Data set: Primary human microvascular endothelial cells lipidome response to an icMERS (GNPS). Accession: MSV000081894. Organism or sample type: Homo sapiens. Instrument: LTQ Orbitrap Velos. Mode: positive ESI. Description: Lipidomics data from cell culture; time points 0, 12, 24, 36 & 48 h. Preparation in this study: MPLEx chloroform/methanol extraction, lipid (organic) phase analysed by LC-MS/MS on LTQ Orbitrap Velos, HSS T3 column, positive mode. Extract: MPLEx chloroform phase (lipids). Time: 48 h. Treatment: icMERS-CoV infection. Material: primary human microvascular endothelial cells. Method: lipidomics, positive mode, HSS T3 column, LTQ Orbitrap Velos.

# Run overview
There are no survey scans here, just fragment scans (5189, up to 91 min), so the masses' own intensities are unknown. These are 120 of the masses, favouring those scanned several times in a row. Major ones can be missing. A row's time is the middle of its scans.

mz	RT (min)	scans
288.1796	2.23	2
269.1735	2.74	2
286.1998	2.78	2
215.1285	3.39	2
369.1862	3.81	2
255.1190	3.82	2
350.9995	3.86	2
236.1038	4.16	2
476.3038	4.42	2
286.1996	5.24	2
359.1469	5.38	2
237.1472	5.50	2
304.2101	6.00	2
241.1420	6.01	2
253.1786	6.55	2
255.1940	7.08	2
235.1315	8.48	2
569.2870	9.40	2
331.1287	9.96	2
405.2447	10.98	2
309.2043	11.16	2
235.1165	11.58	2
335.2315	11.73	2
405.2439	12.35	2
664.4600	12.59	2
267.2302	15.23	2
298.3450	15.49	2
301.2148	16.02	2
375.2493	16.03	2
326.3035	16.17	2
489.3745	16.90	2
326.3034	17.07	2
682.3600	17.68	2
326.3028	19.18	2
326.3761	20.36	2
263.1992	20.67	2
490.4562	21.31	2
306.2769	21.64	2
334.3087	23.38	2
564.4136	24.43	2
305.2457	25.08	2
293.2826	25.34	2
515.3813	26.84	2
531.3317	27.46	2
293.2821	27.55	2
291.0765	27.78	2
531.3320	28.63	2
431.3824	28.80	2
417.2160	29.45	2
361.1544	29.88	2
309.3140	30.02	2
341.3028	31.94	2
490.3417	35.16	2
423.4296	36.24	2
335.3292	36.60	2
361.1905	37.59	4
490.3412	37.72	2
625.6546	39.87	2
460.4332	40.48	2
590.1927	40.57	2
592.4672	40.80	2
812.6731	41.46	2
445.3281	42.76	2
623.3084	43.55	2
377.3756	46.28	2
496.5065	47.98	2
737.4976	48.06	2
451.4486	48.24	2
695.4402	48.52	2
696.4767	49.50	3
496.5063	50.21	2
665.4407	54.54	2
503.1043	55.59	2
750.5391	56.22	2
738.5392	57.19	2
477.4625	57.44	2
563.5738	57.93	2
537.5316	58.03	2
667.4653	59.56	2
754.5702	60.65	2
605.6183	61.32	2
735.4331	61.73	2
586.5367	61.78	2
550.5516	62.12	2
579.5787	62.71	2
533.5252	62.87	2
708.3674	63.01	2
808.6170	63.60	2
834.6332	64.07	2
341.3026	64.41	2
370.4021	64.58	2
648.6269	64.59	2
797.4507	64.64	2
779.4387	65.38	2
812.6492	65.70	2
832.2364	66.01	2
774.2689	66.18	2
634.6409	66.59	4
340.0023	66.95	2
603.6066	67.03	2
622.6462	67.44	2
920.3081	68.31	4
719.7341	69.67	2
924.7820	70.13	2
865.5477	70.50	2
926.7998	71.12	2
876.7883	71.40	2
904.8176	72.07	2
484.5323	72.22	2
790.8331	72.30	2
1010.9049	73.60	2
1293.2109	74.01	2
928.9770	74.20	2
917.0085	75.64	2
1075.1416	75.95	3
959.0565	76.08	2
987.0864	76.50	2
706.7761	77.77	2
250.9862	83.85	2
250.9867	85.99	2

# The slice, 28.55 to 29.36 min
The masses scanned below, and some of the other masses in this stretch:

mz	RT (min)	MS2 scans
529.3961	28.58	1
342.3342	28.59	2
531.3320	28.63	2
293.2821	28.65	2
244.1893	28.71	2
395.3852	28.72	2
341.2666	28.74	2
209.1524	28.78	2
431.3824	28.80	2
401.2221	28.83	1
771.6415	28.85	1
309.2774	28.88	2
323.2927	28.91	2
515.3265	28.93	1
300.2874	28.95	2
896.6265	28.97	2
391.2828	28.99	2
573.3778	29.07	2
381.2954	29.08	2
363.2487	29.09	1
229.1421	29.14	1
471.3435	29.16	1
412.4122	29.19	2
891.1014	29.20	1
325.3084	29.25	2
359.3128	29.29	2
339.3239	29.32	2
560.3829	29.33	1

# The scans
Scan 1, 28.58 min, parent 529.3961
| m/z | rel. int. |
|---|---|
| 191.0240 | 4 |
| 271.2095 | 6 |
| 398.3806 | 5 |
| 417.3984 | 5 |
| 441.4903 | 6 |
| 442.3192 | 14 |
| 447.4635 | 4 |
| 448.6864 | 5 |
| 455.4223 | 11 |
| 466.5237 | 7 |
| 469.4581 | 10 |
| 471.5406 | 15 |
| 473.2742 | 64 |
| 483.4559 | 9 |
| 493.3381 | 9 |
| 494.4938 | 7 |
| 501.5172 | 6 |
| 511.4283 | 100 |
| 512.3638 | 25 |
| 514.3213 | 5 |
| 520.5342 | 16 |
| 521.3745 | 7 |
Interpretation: Tentative composition C32H53N2O4+. This scan alone may not settle the call. Much of the strong signal is not assigned to this ion.

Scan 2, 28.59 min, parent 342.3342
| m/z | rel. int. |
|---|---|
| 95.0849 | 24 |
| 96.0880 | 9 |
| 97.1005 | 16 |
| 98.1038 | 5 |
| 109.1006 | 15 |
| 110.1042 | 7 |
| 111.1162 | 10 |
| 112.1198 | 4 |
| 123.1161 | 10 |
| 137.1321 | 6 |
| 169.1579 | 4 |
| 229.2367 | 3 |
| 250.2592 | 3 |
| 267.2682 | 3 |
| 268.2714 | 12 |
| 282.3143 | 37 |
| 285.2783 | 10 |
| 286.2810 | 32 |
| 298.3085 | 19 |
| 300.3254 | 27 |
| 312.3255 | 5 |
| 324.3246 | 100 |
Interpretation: Neutral losses: H2O to 324.3246, C2H2O to 300.3254, C2H4O2 to 282.3143. Ion C21H44NO2+, likely [M+H]+ of C21H43NO2; structure open. (p = 0.90)

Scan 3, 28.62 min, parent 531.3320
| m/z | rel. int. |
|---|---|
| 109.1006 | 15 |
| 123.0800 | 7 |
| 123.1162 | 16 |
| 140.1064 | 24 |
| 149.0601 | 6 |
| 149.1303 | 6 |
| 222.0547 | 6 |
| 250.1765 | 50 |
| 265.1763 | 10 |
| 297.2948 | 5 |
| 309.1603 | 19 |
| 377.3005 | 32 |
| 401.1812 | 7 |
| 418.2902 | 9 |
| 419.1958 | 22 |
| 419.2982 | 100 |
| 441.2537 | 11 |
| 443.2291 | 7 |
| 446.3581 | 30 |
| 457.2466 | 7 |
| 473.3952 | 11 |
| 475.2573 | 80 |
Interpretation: Small ions: 140.1064 C8H14NO+, 123.1162 C9H15+, 123.0800 C8H11O+, 109.1006 C8H13+. No formula scored well. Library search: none.

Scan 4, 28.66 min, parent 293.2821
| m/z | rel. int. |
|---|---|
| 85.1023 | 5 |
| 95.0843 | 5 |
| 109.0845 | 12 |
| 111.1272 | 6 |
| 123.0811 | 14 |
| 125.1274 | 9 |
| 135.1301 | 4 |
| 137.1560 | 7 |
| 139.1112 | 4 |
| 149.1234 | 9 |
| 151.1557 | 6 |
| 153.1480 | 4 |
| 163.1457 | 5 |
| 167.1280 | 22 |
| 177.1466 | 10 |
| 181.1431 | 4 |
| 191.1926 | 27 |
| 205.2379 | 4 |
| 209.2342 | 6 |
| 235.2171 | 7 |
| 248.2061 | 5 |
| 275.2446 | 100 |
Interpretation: The ion is C20H37O+. This scan alone may not settle the call. Much of the strong signal is not assigned to this ion.

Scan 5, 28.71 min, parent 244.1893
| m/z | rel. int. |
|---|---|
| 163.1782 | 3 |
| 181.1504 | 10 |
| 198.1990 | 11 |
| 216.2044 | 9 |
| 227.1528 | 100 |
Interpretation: Tentative composition C13H26NO3+. This scan alone may not settle the call.

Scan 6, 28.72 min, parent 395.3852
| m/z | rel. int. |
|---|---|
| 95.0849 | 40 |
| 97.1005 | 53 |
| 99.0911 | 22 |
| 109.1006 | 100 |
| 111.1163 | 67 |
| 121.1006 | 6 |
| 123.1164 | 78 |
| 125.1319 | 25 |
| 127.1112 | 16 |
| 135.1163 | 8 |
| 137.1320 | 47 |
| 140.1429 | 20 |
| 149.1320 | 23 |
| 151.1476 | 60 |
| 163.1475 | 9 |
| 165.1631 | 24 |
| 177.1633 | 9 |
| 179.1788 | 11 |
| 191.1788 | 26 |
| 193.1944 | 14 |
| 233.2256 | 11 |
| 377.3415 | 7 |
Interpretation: Ion C26H51O2+, likely [M+H]+ of C26H50O2; structure open. (p = 0.80)

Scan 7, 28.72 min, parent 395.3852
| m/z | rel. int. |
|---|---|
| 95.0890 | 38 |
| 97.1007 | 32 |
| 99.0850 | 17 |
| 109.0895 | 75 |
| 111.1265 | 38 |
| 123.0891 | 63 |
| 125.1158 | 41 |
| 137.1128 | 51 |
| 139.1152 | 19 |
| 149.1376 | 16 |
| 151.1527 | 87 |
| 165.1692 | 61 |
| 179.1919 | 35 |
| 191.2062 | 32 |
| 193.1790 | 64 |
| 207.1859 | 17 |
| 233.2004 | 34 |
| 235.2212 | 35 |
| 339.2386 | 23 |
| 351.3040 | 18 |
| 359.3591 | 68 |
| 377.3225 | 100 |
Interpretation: The ion is C26H51O2+. This scan alone may not settle the call. Much of the strong signal is not assigned to this ion.

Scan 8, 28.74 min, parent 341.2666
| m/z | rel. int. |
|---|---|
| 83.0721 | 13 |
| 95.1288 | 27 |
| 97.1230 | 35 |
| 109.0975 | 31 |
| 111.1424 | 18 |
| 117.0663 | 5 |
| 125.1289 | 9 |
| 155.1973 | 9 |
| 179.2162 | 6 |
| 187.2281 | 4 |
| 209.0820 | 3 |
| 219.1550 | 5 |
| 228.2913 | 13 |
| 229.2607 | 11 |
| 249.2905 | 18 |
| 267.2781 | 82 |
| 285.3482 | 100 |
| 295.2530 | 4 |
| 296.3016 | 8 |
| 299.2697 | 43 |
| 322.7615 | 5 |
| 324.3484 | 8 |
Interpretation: The ion is C20H37O4+. This scan alone may not settle the call.

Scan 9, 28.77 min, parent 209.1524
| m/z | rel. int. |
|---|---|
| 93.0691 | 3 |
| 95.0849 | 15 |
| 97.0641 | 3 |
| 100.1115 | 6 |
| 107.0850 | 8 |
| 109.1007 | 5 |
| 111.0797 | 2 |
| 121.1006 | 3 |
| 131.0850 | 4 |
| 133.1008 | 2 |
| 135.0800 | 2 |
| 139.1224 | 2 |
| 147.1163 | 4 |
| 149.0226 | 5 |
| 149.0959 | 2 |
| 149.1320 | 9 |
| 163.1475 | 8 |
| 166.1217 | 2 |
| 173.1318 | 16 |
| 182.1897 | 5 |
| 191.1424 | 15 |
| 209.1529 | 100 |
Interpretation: Neutral losses: H2O to 191.1424, 2 H2O to 173.1318, CH2O2 to 163.1475, C2H4O2 to 149.1320. Ion C13H21O2+, likely [M+H]+ of C13H20O2; structure open. (p = 0.75)

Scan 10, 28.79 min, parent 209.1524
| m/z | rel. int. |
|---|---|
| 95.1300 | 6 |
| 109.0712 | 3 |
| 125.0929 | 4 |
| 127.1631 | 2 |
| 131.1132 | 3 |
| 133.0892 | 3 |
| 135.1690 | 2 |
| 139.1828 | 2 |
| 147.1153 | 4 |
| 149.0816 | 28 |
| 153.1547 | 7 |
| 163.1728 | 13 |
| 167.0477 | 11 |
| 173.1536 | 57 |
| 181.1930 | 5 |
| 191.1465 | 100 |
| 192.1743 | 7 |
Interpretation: Tentative composition C13H21O2+. Much of the strong signal is not assigned to this ion.

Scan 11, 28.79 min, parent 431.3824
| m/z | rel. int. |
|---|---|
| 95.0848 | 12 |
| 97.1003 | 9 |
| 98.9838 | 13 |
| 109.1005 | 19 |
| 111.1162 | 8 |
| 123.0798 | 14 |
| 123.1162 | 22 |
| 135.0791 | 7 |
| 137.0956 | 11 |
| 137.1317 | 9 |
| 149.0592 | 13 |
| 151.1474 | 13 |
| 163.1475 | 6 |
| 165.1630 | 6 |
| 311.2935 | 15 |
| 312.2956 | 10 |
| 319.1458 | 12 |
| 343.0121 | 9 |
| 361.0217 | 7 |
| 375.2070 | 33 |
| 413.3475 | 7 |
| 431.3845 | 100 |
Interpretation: Small ions: 151.1474 C11H19+, 123.1162 C9H15+, 123.0798 C8H11O+, 109.1005 C8H13+, 95.0848 C7H11+. No formula scored well. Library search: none.

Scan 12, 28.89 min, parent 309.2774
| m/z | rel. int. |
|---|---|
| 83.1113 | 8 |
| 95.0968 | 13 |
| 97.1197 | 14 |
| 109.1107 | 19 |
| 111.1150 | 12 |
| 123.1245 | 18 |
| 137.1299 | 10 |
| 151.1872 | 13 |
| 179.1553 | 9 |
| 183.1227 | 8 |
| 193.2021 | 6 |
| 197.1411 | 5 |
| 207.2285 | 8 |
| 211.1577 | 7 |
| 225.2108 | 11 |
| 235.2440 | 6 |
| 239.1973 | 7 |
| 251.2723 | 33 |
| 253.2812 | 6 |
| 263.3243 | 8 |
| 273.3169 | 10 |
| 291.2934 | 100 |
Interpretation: Tentative composition C20H37O2+. Much of the strong signal is not assigned to this ion.

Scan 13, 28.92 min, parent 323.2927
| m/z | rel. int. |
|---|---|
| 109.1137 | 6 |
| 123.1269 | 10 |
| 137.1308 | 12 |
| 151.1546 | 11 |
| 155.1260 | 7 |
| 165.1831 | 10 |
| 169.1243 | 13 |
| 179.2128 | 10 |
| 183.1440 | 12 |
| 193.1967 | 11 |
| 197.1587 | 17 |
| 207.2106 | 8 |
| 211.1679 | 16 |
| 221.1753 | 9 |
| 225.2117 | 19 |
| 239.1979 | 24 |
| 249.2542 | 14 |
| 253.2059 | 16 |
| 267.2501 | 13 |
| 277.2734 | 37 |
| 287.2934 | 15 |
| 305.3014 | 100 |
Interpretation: The ion is C21H39O2+. This scan alone may not settle the call. Much of the strong signal is not assigned to this ion.

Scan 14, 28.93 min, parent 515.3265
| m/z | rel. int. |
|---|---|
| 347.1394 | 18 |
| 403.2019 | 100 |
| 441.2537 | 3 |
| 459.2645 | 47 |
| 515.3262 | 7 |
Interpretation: Neutral losses: C4H8 to 459.2645. Ion C31H48O4P+, likely [M+H]+ of C31H47O4P; structure open. (p = 0.85)

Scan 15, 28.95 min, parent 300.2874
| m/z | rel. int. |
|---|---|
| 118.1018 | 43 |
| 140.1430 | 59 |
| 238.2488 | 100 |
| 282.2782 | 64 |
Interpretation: Neutral losses: H2O to 282.2782. Ion C18H38NO2+, likely [M+H]+ of C18H37NO2; structure open.

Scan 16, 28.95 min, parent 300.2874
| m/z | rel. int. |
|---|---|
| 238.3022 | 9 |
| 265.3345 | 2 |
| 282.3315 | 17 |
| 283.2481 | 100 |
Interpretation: The ion is C18H38NO2+.

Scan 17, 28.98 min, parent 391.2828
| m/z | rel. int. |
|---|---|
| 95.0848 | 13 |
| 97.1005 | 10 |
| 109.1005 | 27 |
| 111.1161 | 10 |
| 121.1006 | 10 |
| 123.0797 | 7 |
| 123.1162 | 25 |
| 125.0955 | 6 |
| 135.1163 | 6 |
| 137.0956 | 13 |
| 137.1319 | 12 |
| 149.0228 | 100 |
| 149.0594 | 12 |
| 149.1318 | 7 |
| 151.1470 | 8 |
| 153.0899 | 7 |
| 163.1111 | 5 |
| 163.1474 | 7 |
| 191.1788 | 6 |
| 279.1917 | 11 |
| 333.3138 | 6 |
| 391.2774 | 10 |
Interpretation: Tentative composition C24H39O4+. (p = 0.86)

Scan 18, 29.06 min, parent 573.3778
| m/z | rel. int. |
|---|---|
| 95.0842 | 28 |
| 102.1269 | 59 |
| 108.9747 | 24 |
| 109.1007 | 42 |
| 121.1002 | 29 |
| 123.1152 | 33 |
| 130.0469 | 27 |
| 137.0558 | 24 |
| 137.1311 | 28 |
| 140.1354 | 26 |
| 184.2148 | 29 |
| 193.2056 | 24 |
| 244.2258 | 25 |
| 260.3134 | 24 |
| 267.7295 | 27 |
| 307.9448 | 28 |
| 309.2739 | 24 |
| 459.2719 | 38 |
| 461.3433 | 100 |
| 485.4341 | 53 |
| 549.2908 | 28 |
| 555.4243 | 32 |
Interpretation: Small ions: 137.1311 C10H17+, 121.1002 C9H13+, 109.1007 C8H13+, 102.1269 C6H16N+. No formula scored well. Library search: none.

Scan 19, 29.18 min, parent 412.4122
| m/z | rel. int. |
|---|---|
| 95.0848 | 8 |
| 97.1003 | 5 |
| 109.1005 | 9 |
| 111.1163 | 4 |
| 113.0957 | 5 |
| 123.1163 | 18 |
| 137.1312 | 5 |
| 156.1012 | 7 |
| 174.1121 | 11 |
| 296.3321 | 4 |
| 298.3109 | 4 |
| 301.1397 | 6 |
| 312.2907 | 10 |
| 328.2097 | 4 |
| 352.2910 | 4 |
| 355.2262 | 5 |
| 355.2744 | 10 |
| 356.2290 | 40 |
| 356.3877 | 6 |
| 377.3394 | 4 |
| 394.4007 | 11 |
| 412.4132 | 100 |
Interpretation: Tentative composition C26H54NO2+. This scan alone may not settle the call.

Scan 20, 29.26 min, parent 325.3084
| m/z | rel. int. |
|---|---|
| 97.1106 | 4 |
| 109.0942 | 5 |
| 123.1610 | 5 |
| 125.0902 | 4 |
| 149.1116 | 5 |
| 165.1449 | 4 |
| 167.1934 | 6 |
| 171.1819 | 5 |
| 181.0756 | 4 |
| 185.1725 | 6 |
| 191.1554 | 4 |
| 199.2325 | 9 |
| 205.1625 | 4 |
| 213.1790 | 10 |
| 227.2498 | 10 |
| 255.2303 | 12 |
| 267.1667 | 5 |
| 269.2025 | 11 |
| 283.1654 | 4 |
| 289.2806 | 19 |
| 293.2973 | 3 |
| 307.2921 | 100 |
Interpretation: The ion is C21H41O2+. This scan alone may not settle the call. Much of the strong signal is not assigned to this ion.

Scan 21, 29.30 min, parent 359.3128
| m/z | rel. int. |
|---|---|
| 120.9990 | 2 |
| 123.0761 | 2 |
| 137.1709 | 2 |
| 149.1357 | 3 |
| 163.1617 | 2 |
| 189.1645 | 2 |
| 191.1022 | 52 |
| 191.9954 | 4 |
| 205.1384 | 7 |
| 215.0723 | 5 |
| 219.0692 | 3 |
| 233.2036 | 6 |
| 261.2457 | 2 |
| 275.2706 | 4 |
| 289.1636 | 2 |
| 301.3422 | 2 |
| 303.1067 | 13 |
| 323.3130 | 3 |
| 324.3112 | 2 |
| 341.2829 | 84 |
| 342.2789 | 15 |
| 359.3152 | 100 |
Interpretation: Tentative composition C21H43O4+. This ion alone may not settle the call.

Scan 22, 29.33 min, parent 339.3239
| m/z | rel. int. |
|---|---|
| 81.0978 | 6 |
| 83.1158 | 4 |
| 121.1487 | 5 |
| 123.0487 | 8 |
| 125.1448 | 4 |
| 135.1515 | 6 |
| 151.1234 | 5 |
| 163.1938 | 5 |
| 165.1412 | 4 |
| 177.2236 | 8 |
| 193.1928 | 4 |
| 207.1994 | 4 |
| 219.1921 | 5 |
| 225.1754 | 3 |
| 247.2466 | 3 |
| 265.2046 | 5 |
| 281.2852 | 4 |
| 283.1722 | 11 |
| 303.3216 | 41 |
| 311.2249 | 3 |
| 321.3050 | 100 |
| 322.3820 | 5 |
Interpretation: The ion is C22H43O2+. This scan alone may not settle the call. Much of the strong signal is not assigned to this ion.

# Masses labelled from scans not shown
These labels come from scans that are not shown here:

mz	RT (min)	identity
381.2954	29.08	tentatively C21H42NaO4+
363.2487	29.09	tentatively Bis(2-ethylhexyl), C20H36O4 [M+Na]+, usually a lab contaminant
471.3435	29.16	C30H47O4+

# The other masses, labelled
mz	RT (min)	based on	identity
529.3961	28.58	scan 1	tentatively C32H53N2O4+ (the spectrum may be mixed)
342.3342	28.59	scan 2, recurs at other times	probably C21H43NO2 [M+H]+ (perhaps background, or a peak's tail)
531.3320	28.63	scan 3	unknown
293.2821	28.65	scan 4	probably C20H37O+ (the spectrum may be mixed)
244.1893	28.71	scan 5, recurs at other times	tentatively C13H26NO3+ (perhaps background, or a peak's tail)
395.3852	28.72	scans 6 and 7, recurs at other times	probably C26H50O2 [M+H]+ (perhaps background, or a peak's tail)
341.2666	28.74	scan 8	probably C20H37O4+
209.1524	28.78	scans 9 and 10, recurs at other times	probably C13H20O2 [M+H]+ (perhaps background, or a peak's tail)
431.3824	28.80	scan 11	unknown
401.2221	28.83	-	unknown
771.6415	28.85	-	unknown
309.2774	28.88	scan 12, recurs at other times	tentatively C20H37O2+ (the spectrum may be mixed) (perhaps background, or a peak's tail)
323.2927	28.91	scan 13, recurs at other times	probably C21H39O2+ (the spectrum may be mixed) (perhaps background, or a peak's tail)
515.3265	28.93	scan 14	probably C31H47O4P [M+H]+
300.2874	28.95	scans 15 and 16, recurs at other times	probably C18H37NO2 [M+H]+ (perhaps background, or a peak's tail)
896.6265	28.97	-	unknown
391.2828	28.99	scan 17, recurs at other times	tentatively C24H39O4+ (perhaps background, or a peak's tail)
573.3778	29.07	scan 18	unknown
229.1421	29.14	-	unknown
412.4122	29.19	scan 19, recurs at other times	tentatively C26H54NO2+ (perhaps background, or a peak's tail)
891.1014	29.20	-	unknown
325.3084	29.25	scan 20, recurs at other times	probably C21H41O2+ (the spectrum may be mixed) (perhaps background, or a peak's tail)
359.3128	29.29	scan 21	tentatively C21H43O4+
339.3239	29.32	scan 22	probably C22H43O2+ (the spectrum may be mixed)
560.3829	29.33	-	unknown